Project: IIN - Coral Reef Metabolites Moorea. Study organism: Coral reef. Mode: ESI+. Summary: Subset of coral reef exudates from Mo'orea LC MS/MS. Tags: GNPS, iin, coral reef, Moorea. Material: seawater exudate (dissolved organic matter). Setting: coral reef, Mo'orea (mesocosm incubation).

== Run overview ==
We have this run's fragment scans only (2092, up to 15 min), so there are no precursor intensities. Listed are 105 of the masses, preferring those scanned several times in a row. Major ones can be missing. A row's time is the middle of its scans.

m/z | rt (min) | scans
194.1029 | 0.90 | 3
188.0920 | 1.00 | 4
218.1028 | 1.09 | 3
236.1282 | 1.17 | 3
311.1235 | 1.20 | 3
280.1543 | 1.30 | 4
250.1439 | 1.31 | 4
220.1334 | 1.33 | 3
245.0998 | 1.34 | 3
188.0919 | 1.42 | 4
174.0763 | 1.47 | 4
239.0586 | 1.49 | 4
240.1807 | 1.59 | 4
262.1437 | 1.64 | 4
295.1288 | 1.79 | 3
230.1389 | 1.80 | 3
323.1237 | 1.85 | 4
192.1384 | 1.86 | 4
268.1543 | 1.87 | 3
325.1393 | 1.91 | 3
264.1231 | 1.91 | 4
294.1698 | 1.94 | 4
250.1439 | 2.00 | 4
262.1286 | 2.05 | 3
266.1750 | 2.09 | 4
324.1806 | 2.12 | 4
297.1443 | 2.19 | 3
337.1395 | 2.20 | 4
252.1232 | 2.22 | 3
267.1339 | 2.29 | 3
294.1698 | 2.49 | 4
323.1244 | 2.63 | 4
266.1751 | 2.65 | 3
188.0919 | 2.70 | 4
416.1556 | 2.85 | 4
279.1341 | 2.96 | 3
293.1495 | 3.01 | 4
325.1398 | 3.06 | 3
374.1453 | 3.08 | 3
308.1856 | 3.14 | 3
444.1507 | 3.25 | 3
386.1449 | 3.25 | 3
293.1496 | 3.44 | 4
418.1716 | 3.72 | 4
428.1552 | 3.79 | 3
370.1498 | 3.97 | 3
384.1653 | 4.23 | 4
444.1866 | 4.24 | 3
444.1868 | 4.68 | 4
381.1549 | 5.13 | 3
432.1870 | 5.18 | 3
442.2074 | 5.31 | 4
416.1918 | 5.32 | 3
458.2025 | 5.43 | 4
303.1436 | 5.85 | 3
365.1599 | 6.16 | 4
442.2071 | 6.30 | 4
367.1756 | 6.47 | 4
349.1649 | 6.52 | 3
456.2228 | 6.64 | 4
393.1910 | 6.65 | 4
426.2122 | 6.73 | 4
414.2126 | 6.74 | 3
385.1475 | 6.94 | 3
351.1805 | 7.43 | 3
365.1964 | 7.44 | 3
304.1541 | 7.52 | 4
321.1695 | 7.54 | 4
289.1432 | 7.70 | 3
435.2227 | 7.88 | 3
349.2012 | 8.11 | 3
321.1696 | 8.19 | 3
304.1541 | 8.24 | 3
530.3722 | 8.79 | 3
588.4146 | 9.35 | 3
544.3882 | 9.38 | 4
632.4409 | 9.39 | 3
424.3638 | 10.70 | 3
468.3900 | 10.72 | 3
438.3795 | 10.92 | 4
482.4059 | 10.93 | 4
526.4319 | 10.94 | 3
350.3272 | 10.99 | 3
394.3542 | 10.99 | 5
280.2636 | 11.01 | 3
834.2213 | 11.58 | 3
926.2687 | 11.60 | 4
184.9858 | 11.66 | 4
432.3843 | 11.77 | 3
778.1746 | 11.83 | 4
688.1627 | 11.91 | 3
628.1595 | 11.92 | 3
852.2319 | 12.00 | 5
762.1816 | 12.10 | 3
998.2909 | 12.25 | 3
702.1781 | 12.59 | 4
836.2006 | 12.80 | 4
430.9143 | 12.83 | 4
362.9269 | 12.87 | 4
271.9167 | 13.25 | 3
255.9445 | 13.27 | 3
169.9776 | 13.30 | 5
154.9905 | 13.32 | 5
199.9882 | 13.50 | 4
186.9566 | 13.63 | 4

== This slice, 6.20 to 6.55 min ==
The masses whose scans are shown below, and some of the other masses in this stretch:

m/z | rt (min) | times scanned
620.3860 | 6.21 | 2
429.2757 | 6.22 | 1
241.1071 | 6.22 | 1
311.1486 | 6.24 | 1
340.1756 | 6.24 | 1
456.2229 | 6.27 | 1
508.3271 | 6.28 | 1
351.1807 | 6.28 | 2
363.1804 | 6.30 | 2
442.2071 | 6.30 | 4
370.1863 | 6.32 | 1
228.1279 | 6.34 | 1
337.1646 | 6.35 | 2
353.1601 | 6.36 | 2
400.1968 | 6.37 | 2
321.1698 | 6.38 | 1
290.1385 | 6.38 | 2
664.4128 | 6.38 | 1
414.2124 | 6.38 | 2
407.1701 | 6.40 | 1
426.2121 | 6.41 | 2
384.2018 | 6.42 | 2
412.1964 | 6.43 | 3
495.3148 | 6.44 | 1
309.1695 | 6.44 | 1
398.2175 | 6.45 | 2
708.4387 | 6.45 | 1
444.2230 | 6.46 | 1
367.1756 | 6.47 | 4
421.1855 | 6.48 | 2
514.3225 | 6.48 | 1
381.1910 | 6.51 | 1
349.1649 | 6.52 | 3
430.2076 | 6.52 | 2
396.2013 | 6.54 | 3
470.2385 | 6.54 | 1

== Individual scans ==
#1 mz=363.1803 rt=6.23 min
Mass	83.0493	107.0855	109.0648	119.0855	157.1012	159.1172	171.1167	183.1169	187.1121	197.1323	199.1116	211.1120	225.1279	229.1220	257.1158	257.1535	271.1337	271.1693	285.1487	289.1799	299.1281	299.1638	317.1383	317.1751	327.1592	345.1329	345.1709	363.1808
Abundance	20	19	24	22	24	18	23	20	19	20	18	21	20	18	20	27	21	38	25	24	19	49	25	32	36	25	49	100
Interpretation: Composition C20H27O6+; not identified further.
Assigned peaks: 363.1808 C20H27O6+ precursor; 345.1709 C20H25O5+ loss of H2O; 327.1592 C20H23O4+ loss of 2 H2O; 317.1751 C19H25O4+ loss of CH2O2; 317.1383 C18H21O5+ loss of C2H6O; 299.1638 C19H23O3+ loss of CH2O2 + H2O; 299.1281 C18H19O4+; 289.1799 C18H25O3+ loss of C2H2O3; 285.1487 C18H21O3+ loss of C2H6O3; 271.1693 C18H23O2+ loss of C2H4O4; 271.1337 C17H19O3+ loss of C3H8O3; 257.1535 C17H21O2+; 229.1220 C15H17O2+; 225.1279 C16H17O+; 211.1120 C15H15O+; 199.1116 C14H15O+; 197.1323 C15H17+; 187.1121 C13H15O+; 183.1169 C14H15+; 171.1167 C13H15+; 159.1172 C12H15+; 157.1012 C12H13+; 119.0855 C9H11+; 109.0648 C7H9O+; 107.0855 C8H11+; 83.0493 C5H7O+

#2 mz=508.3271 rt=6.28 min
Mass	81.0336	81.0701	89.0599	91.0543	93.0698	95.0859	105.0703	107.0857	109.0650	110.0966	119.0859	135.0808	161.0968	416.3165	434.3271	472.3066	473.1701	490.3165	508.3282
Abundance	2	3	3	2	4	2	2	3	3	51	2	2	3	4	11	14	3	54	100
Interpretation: Composition C28H46NO7+; not identified further.
Assigned peaks: 508.3282 C28H46NO7+ precursor; 490.3165 C28H44NO6+ loss of H2O; 472.3066 C28H42NO5+ loss of 2 H2O; 434.3271 C26H44NO4+ loss of C2H2O3; 416.3165 C26H42NO3+ loss of C2H4O4; 161.0968 C11H13O+; 135.0808 C9H11O+; 119.0859 C9H11+; 110.0966 C7H12N+; 109.0650 C7H9O+; 107.0857 C8H11+; 105.0703 C8H9+; 95.0859 C7H11+; 93.0698 C7H9+; 91.0543 C7H7+; 81.0701 C6H9+; 81.0336 C5H5O+

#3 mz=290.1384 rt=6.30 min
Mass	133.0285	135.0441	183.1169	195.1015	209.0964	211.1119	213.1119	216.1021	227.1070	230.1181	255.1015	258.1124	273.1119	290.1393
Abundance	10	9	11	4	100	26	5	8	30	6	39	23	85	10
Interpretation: Composition C16H20NO4+; not identified further.
Assigned peaks: 290.1393 C16H20NO4+ precursor; 273.1119 C16H17O4+ loss of NH3; 258.1124 C15H16NO3+ loss of CH4O; 255.1015 C16H15O3+ loss of H2O + NH3; 230.1181 C14H16NO2+ loss of C2H4O2; 227.1070 C15H15O2+ loss of CH5NO2; 216.1021 C13H14NO2+ loss of C3H6O2; 213.1119 C11H17O4+ loss of C5H3N; 211.1119 C15H15O+ loss of CH5NO3; 209.0964 C15H13O+; 195.1015 C11H15O3+ loss of C5H5NO; 183.1169 C14H15+; 135.0441 C8H7O2+; 133.0285 C8H5O2+

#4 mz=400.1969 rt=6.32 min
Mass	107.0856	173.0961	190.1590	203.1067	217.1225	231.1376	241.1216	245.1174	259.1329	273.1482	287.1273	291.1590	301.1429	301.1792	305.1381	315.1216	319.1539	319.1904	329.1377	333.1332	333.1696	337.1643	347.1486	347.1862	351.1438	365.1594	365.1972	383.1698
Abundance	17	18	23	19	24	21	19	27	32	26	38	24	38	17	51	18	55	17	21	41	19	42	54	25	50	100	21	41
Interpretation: Composition C19H30NO8+; not identified further.
Assigned peaks: 383.1698 C19H27O8+ loss of NH3; 365.1594 C19H25O7+ loss of H2O + NH3; 351.1438 C18H23O7+; 347.1486 C19H23O6+ loss of 2 H2O + NH3; 337.1643 C18H25O6+ loss of CH5NO2; 333.1332 C18H21O6+; 329.1377 C19H21O5+; 319.1539 C18H23O5+; 305.1381 C17H21O5+; 301.1429 C18H21O4+; 291.1590 C17H23O4+; 287.1273 C17H19O4+; 273.1482 C17H21O3+; 259.1329 C16H19O3+; 241.1216 C16H17O2+; 231.1376 C15H19O2+; 217.1225 C14H17O2+; 203.1067 C13H15O2+; 190.1590 C13H20N+; 173.0961 C12H13O+; 107.0856 C8H11+

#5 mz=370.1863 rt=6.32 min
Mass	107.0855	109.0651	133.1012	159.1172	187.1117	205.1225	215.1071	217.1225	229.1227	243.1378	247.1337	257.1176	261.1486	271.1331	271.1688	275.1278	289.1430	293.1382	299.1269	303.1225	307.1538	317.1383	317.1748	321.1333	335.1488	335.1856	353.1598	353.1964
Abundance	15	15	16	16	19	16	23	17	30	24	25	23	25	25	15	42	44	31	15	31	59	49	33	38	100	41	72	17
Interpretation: Ion C18H28NO7+, likely [M+NH4]+ of C18H24O7; structure open.
Assigned peaks: 353.1598 C18H25O7+ loss of NH3; 335.1488 C18H23O6+ loss of H2O + NH3; 321.1333 C17H21O6+; 317.1383 C18H21O5+ loss of 2 H2O + NH3; 307.1538 C17H23O5+ loss of CH5NO2; 303.1225 C17H19O5+; 299.1269 C18H19O4+; 293.1382 C16H21O5+ loss of C2H7NO2; 289.1430 C17H21O4+; 275.1278 C16H19O4+; 271.1331 C17H19O3+; 261.1486 C16H21O3+; 257.1176 C16H17O3+; 247.1337 C15H19O3+; 243.1378 C16H19O2+; 229.1227 C15H17O2+; 217.1225 C14H17O2+; 205.1225 C13H17O2+; 187.1117 C13H15O+; 159.1172 C12H15+; 133.1012 C10H13+; 109.0651 C7H9O+; 107.0855 C8H11+

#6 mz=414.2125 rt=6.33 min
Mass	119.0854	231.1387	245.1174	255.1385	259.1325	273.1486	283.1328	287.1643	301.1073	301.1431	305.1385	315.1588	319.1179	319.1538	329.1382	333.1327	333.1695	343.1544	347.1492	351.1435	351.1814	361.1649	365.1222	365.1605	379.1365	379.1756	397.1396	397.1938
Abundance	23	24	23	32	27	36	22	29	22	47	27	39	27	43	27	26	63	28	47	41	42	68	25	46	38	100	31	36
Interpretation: Ion C20H32NO8+, likely [M+NH4]+ of C20H28O8; structure open.
Assigned peaks: 379.1756 C20H27O7+ loss of H2O + NH3; 365.1605 C19H25O7+; 361.1649 C20H25O6+ loss of 2 H2O + NH3; 351.1814 C19H27O6+ loss of CH5NO2; 351.1435 C18H23O7+; 347.1492 C19H23O6+; 343.1544 C20H23O5+; 333.1695 C19H25O5+; 333.1327 C18H21O6+; 329.1382 C19H21O5+; 319.1538 C18H23O5+; 319.1179 C17H19O6+; 315.1588 C19H23O4+; 305.1385 C17H21O5+; 301.1431 C18H21O4+; 301.1073 C17H17O5+; 287.1643 C18H23O3+; 283.1328 C18H19O3+; 273.1486 C17H21O3+; 255.1385 C17H19O2+; 231.1387 C15H19O2+; 119.0854 C9H11+

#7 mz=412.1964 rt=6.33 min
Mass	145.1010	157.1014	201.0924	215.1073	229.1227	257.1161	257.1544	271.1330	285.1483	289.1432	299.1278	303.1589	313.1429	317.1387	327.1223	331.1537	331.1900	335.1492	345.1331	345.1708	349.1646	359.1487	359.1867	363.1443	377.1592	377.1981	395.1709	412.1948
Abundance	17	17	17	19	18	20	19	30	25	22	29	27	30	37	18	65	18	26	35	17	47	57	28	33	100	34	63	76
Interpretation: Ion C20H30NO8+, likely [M+NH4]+ of C20H26O8; structure open.
Assigned peaks: 412.1948 C20H30NO8+ precursor; 395.1709 C20H27O8+ loss of NH3; 377.1592 C20H25O7+ loss of H2O + NH3; 363.1443 C19H23O7+; 359.1487 C20H23O6+ loss of 2 H2O + NH3; 349.1646 C19H25O6+ loss of CH5NO2; 345.1331 C19H21O6+; 335.1492 C18H23O6+ loss of C2H7NO2; 331.1537 C19H23O5+; 327.1223 C19H19O5+; 317.1387 C18H21O5+; 313.1429 C19H21O4+; 303.1589 C18H23O4+; 299.1278 C18H19O4+; 289.1432 C17H21O4+; 285.1483 C18H21O3+; 271.1330 C17H19O3+; 257.1544 C17H21O2+; 229.1227 C15H17O2+; 215.1073 C14H15O2+; 157.1014 C12H13+; 145.1010 C11H13+

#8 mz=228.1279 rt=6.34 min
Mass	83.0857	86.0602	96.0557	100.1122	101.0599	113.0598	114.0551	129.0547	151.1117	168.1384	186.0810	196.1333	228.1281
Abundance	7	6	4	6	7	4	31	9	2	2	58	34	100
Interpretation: [M+H]+ of C9H17N5S, probably Ametryn, CCNc1nc(NC(C)C)nc(SC)n1.

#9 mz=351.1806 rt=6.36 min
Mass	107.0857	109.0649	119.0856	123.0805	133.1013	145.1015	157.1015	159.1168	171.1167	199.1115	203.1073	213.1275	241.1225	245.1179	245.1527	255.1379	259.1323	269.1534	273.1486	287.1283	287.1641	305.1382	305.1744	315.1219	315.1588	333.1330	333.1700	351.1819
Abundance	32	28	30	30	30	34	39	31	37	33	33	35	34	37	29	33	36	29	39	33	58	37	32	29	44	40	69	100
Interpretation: Composition C19H27O6+; not identified further.
Assigned peaks: 351.1819 C19H27O6+ precursor; 333.1700 C19H25O5+ loss of H2O; 315.1588 C19H23O4+ loss of 2 H2O; 305.1744 C18H25O4+ loss of CH2O2; 305.1382 C17H21O5+ loss of C2H6O; 287.1641 C18H23O3+ loss of CH2O2 + H2O; 287.1283 C17H19O4+; 273.1486 C17H21O3+ loss of C2H6O3; 269.1534 C18H21O2+; 259.1323 C16H19O3+ loss of C3H8O3; 255.1379 C17H19O2+; 245.1179 C15H17O3+; 241.1225 C16H17O2+; 213.1275 C15H17O+; 203.1073 C13H15O2+; 199.1115 C14H15O+; 171.1167 C13H15+; 159.1168 C12H15+; 157.1015 C12H13+; 145.1015 C11H13+; 133.1013 C10H13+; 123.0805 C8H11O+; 119.0856 C9H11+; 109.0649 C7H9O+; 107.0857 C8H11+

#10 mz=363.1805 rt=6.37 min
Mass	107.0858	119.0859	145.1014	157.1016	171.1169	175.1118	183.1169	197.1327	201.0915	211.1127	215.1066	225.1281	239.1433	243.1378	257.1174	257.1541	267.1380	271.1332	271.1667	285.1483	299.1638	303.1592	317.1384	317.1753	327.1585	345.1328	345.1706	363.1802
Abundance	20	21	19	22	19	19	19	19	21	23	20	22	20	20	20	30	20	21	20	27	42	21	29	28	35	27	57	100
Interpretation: Composition C20H27O6+; not identified further.
Assigned peaks: 363.1802 C20H27O6+ precursor; 345.1706 C20H25O5+ loss of H2O; 327.1585 C20H23O4+ loss of 2 H2O; 317.1753 C19H25O4+ loss of CH2O2; 317.1384 C18H21O5+ loss of C2H6O; 303.1592 C18H23O4+ loss of C2H4O2; 299.1638 C19H23O3+ loss of CH2O2 + H2O; 285.1483 C18H21O3+ loss of C2H6O3; 271.1332 C17H19O3+ loss of C3H8O3; 267.1380 C18H19O2+; 257.1541 C17H21O2+; 257.1174 C16H17O3+; 243.1378 C16H19O2+; 239.1433 C17H19O+; 225.1281 C16H17O+; 215.1066 C14H15O2+; 211.1127 C15H15O+; 201.0915 C13H13O2+; 197.1327 C15H17+; 183.1169 C14H15+; 175.1118 C12H15O+; 171.1169 C13H15+; 157.1016 C12H13+; 145.1014 C11H13+; 119.0859 C9H11+; 107.0858 C8H11+

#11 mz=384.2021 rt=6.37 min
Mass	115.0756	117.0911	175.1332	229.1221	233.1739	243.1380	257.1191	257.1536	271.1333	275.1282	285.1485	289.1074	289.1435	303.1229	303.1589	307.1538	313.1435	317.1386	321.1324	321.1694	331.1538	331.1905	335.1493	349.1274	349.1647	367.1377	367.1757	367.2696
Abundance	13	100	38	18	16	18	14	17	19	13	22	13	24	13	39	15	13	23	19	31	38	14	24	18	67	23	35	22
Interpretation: Ion C19H30NO7+, likely [M+NH4]+ of C19H26O7; structure open.
Assigned peaks: 367.1757 C19H27O7+ loss of NH3; 349.1647 C19H25O6+ loss of H2O + NH3; 335.1493 C18H23O6+; 331.1538 C19H23O5+ loss of 2 H2O + NH3; 321.1694 C18H25O5+ loss of CH5NO2; 321.1324 C17H21O6+; 317.1386 C18H21O5+; 313.1435 C19H21O4+; 307.1538 C17H23O5+ loss of C2H7NO2; 303.1589 C18H23O4+; 303.1229 C17H19O5+; 289.1435 C17H21O4+; 289.1074 C16H17O5+; 285.1485 C18H21O3+; 275.1282 C16H19O4+; 271.1333 C17H19O3+; 257.1536 C17H21O2+; 243.1380 C16H19O2+; 175.1332 C9H19O3+; 117.0911 C6H13O2+; 115.0756 C6H11O2+

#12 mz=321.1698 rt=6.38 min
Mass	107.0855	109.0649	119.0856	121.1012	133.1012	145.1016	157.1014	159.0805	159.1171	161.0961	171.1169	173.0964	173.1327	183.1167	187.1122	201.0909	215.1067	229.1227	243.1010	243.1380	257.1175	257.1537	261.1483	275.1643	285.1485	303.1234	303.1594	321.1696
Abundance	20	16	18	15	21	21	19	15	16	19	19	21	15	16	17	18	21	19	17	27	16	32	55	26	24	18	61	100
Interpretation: Composition C18H25O5+; not identified further.
Assigned peaks: 321.1696 C18H25O5+ precursor; 303.1594 C18H23O4+ loss of H2O; 285.1485 C18H21O3+ loss of 2 H2O; 275.1643 C17H23O3+ loss of CH2O2; 261.1483 C16H21O3+ loss of C2H4O2; 257.1537 C17H21O2+ loss of CH2O2 + H2O; 257.1175 C16H17O3+; 243.1380 C16H19O2+ loss of C2H6O3; 243.1010 C15H15O3+; 229.1227 C15H17O2+ loss of C3H8O3; 215.1067 C14H15O2+; 201.0909 C13H13O2+; 187.1122 C13H15O+; 183.1167 C14H15+; 173.1327 C13H17+; 173.0964 C12H13O+; 171.1169 C13H15+; 161.0961 C11H13O+; 159.1171 C12H15+; 159.0805 C11H11O+; 157.1014 C12H13+; 145.1016 C11H13+; 133.1012 C10H13+; 121.1012 C9H13+; 119.0856 C9H11+; 109.0649 C7H9O+; 107.0855 C8H11+

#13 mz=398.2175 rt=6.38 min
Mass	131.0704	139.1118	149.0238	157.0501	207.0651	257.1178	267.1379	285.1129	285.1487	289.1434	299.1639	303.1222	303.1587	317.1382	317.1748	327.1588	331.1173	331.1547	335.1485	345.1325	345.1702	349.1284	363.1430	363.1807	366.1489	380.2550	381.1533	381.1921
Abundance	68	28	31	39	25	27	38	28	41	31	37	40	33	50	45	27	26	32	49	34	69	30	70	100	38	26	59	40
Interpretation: Ion C20H32NO7+, likely [M+NH4]+ of C20H28O7; structure open.
Assigned peaks: 381.1921 C20H29O7+ loss of NH3; 363.1807 C20H27O6+ loss of H2O + NH3; 345.1702 C20H25O5+ loss of 2 H2O + NH3; 335.1485 C18H23O6+; 331.1547 C19H23O5+; 327.1588 C20H23O4+; 317.1748 C19H25O4+; 317.1382 C18H21O5+; 303.1587 C18H23O4+; 303.1222 C17H19O5+; 299.1639 C19H23O3+; 289.1434 C17H21O4+; 285.1487 C18H21O3+; 285.1129 C17H17O4+; 267.1379 C18H19O2+; 207.0651 C11H11O4+; 157.0501 C7H9O4+; 149.0238 C8H5O3+; 139.1118 C9H15O+; 131.0704 C6H11O3+

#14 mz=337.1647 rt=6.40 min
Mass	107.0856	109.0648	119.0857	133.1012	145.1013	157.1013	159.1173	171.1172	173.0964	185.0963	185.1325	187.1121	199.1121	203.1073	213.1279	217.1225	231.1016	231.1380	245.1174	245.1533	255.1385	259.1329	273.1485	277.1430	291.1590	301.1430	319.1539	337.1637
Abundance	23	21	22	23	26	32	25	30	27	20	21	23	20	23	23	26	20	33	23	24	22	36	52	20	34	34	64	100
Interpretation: Composition C18H25O6+; not identified further.
Assigned peaks: 337.1637 C18H25O6+ precursor; 319.1539 C18H23O5+ loss of H2O; 301.1430 C18H21O4+ loss of 2 H2O; 291.1590 C17H23O4+ loss of CH2O2; 277.1430 C16H21O4+ loss of C2H4O2; 273.1485 C17H21O3+ loss of CH2O2 + H2O; 259.1329 C16H19O3+ loss of C2H6O3; 255.1385 C17H19O2+; 245.1533 C16H21O2+ loss of C2H4O4; 245.1174 C15H17O3+ loss of C3H8O3; 231.1380 C15H19O2+; 231.1016 C14H15O3+; 217.1225 C14H17O2+; 213.1279 C15H17O+; 203.1073 C13H15O2+; 199.1121 C14H15O+; 187.1121 C13H15O+; 185.1325 C14H17+; 185.0963 C13H13O+; 173.0964 C12H13O+; 171.1172 C13H15+; 159.1173 C12H15+; 157.1013 C12H13+; 145.1013 C11H13+; 133.1012 C10H13+; 119.0857 C9H11+; 109.0648 C7H9O+; 107.0856 C8H11+

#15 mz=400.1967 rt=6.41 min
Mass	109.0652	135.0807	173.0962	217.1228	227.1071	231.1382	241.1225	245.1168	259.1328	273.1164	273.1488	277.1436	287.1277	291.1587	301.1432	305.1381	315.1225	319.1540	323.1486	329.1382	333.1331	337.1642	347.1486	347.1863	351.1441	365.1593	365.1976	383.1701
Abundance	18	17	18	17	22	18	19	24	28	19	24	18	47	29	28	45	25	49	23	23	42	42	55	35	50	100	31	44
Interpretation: Ion C19H30NO8+, likely [M+NH4]+ of C19H26O8; structure open.
Assigned peaks: 383.1701 C19H27O8+ loss of NH3; 365.1593 C19H25O7+ loss of H2O + NH3; 351.1441 C18H23O7+; 347.1486 C19H23O6+ loss of 2 H2O + NH3; 337.1642 C18H25O6+ loss of CH5NO2; 333.1331 C18H21O6+; 329.1382 C19H21O5+; 323.1486 C17H23O6+ loss of C2H7NO2; 319.1540 C18H23O5+; 315.1225 C18H19O5+; 305.1381 C17H21O5+; 301.1432 C18H21O4+; 291.1587 C17H23O4+; 287.1277 C17H19O4+; 277.1436 C16H21O4+; 273.1488 C17H21O3+; 259.1328 C16H19O3+; 241.1225 C16H17O2+; 231.1382 C15H19O2+; 217.1228 C14H17O2+; 173.0962 C12H13O+; 135.0807 C9H11O+; 109.0652 C7H9O+

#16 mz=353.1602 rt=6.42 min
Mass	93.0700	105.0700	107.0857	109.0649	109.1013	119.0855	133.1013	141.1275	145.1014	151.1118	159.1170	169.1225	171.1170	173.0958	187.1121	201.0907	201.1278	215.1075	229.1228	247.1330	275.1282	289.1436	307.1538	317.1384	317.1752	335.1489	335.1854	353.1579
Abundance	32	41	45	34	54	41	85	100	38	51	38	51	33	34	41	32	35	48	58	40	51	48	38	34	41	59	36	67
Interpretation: Appears at about the same time as scan 5, and together they fit one molecule, C18H24O7, as [M+NH4]+ there and [M+H]+ here. So this ion is probably C18H25O7+.
Assigned peaks: 353.1579 C18H25O7+ precursor; 335.1489 C18H23O6+ loss of H2O; 317.1384 C18H21O5+ loss of 2 H2O; 307.1538 C17H23O5+ loss of CH2O2; 289.1436 C17H21O4+ loss of CH2O2 + H2O; 275.1282 C16H19O4+ loss of C2H6O3; 247.1330 C15H19O3+; 229.1228 C15H17O2+; 215.1075 C14H15O2+; 201.1278 C14H17O+; 201.0907 C13H13O2+; 187.1121 C13H15O+; 173.0958 C12H13O+; 171.1170 C13H15+; 169.1225 C10H17O2+; 159.1170 C12H15+; 151.1118 C10H15O+; 145.1014 C11H13+; 141.1275 C9H17O+; 133.1013 C10H13+; 119.0855 C9H11+; 109.1013 C8H13+; 109.0649 C7H9O+; 107.0857 C8H11+; 105.0700 C8H9+; 93.0700 C7H9+

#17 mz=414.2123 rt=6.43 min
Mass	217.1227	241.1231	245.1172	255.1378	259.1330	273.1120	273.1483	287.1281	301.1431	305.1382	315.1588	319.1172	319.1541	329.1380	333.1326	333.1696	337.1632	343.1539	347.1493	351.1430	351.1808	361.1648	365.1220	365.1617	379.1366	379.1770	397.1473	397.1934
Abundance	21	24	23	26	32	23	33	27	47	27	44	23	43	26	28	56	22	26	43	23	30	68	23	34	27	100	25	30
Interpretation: Ion C20H32NO8+, likely [M+NH4]+ of C20H28O8; structure open.
Assigned peaks: 379.1770 C20H27O7+ loss of H2O + NH3; 361.1648 C20H25O6+ loss of 2 H2O + NH3; 351.1808 C19H27O6+ loss of CH5NO2; 351.1430 C18H23O7+; 347.1493 C19H23O6+; 343.1539 C20H23O5+; 333.1696 C19H25O5+; 333.1326 C18H21O6+; 329.1380 C19H21O5+; 319.1541 C18H23O5+; 319.1172 C17H19O6+; 315.1588 C19H23O4+; 305.1382 C17H21O5+; 301.1431 C18H21O4+; 287.1281 C17H19O4+; 273.1483 C17H21O3+; 255.1378 C17H19O2+; 217.1227 C14H17O2+

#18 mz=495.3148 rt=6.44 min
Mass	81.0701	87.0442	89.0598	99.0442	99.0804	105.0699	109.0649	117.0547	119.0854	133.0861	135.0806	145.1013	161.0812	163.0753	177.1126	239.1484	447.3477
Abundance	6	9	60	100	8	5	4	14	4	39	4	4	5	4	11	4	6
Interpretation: Small ions: 133.0861 C6H13O3+, 117.0547 C5H9O3+, 99.0804 C6H11O+, 99.0442 C5H7O2+, 89.0598 C4H9O2+, 87.0442 C4H7O2+, 81.0701 C6H9+. Possible markers: 133.0861 (polyethylene glycol unit), 89.0598 (polyethylene glycol unit). Ranked ion formulas (unconfirmed): C24H47O10+ 0.10.

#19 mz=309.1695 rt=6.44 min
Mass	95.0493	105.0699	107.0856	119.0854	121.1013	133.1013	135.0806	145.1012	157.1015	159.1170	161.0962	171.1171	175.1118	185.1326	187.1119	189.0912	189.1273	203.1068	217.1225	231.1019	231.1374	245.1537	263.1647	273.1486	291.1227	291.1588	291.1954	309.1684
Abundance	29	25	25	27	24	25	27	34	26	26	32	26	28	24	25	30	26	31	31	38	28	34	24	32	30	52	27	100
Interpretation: Best ion formula, uncertain: C17H25O5+.
Assigned peaks: 309.1684 C17H25O5+ precursor; 291.1588 C17H23O4+ loss of H2O; 273.1486 C17H21O3+ loss of 2 H2O; 263.1647 C16H23O3+ loss of CH2O2; 245.1537 C16H21O2+ loss of CH2O2 + H2O; 231.1374 C15H19O2+ loss of C2H6O3; 231.1019 C14H15O3+; 217.1225 C14H17O2+ loss of C3H8O3; 203.1068 C13H15O2+; 189.1273 C13H17O+; 189.0912 C12H13O2+; 187.1119 C13H15O+; 185.1326 C14H17+; 175.1118 C12H15O+; 171.1171 C13H15+; 161.0962 C11H13O+; 159.1170 C12H15+; 157.1015 C12H13+; 145.1012 C11H13+; 135.0806 C9H11O+; 133.1013 C10H13+; 121.1013 C9H13+; 119.0854 C9H11+; 107.0856 C8H11+; 105.0699 C8H9+; 95.0493 C6H7O+

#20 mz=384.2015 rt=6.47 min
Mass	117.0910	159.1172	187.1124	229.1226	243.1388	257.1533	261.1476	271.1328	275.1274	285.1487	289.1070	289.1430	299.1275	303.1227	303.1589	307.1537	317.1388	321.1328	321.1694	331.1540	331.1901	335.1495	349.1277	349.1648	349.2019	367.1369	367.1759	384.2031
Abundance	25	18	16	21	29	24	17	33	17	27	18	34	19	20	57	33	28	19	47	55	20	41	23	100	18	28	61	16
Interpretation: Ion C19H30NO7+, likely [M+NH4]+ of C19H26O7; structure open.
Assigned peaks: 384.2031 C19H30NO7+ precursor; 367.1759 C19H27O7+ loss of NH3; 349.1648 C19H25O6+ loss of H2O + NH3; 335.1495 C18H23O6+; 331.1540 C19H23O5+ loss of 2 H2O + NH3; 321.1694 C18H25O5+ loss of CH5NO2; 321.1328 C17H21O6+; 317.1388 C18H21O5+; 307.1537 C17H23O5+ loss of C2H7NO2; 303.1589 C18H23O4+; 303.1227 C17H19O5+; 299.1275 C18H19O4+; 289.1430 C17H21O4+; 289.1070 C16H17O5+; 285.1487 C18H21O3+; 275.1274 C16H19O4+; 271.1328 C17H19O3+; 257.1533 C17H21O2+; 243.1388 C16H19O2+; 187.1124 C13H15O+; 159.1172 C12H15+; 117.0910 C6H13O2+

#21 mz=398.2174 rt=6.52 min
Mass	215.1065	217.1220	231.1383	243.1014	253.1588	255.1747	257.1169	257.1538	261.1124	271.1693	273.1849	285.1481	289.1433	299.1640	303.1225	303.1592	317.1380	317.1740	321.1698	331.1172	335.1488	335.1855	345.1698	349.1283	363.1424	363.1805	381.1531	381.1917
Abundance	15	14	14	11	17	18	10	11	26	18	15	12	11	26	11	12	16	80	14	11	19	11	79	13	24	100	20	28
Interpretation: Ion C20H32NO7+, likely [M+NH4]+ of C20H28O7; structure open.
Assigned peaks: 381.1917 C20H29O7+ loss of NH3; 363.1805 C20H27O6+ loss of H2O + NH3; 345.1698 C20H25O5+ loss of 2 H2O + NH3; 335.1855 C19H27O5+ loss of CH5NO2; 335.1488 C18H23O6+; 321.1698 C18H25O5+ loss of C2H7NO2; 317.1740 C19H25O4+; 317.1380 C18H21O5+; 303.1592 C18H23O4+; 303.1225 C17H19O5+; 299.1640 C19H23O3+; 289.1433 C17H21O4+; 285.1481 C18H21O3+; 273.1849 C18H25O2+; 271.1693 C18H23O2+; 257.1538 C17H21O2+; 255.1747 C18H23O+; 253.1588 C18H21O+; 231.1383 C15H19O2+; 217.1220 C14H17O2+; 215.1065 C14H15O2+

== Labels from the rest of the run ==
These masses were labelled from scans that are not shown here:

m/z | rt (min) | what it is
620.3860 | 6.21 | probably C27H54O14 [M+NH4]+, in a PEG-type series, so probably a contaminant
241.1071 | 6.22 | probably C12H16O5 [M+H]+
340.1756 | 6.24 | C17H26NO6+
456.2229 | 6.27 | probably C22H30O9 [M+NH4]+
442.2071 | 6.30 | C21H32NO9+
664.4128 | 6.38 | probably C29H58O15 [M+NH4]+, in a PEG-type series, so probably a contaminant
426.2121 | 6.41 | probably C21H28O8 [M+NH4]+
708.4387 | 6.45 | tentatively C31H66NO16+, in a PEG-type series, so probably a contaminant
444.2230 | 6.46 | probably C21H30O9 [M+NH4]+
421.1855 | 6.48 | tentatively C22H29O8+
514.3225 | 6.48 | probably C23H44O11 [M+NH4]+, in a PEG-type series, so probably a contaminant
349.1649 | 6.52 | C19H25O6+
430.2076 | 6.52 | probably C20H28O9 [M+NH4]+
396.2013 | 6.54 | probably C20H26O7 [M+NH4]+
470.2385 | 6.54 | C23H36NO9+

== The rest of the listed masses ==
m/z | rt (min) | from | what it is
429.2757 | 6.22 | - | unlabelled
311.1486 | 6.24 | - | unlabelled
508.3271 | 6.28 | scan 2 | C28H46NO7+
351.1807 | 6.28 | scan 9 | C19H27O6+
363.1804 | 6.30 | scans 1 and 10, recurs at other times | C20H27O6+ (perhaps background, or a peak's tail)
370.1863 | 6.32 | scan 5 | probably C18H24O7 [M+NH4]+
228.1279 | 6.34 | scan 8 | likely Ametryn, C9H17N5S [M+H]+
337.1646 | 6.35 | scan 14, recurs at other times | C18H25O6+ (perhaps background, or a peak's tail)
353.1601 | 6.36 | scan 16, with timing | probably [M+H]+ of the molecule that gives 370.1863 (C18H24O7)
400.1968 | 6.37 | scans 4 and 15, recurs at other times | probably C19H26O8 [M+NH4]+ (perhaps background, or a peak's tail)
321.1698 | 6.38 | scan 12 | C18H25O5+
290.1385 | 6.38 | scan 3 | C16H20NO4+
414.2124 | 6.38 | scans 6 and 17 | probably C20H28O8 [M+NH4]+
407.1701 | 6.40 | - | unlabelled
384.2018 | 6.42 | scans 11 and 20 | probably C19H26O7 [M+NH4]+
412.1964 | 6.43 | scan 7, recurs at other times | probably C20H26O8 [M+NH4]+ (perhaps background, or a peak's tail)
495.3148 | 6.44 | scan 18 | unlabelled
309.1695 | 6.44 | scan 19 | tentatively C17H25O5+
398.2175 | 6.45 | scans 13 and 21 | probably C20H28O7 [M+NH4]+
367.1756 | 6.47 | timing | probably [M+H]+ of the molecule that gives 384.2018 (C19H26O7)
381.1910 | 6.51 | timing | probably [M+H]+ of the molecule that gives 398.2175 (C20H28O7)

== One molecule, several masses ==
- At 6.32 min, 2 masses probably come from one molecule, C18H24O7: 370.1863 [M+NH4]+ and 353.1601 [M+H]+.
- At 6.42 min, 2 masses probably come from one molecule, C19H26O7: 384.2018 [M+NH4]+ and 367.1756 [M+H]+.
- At 6.45 min, 2 masses probably come from one molecule, C20H28O7: 398.2175 [M+NH4]+ and 381.1910 [M+H]+.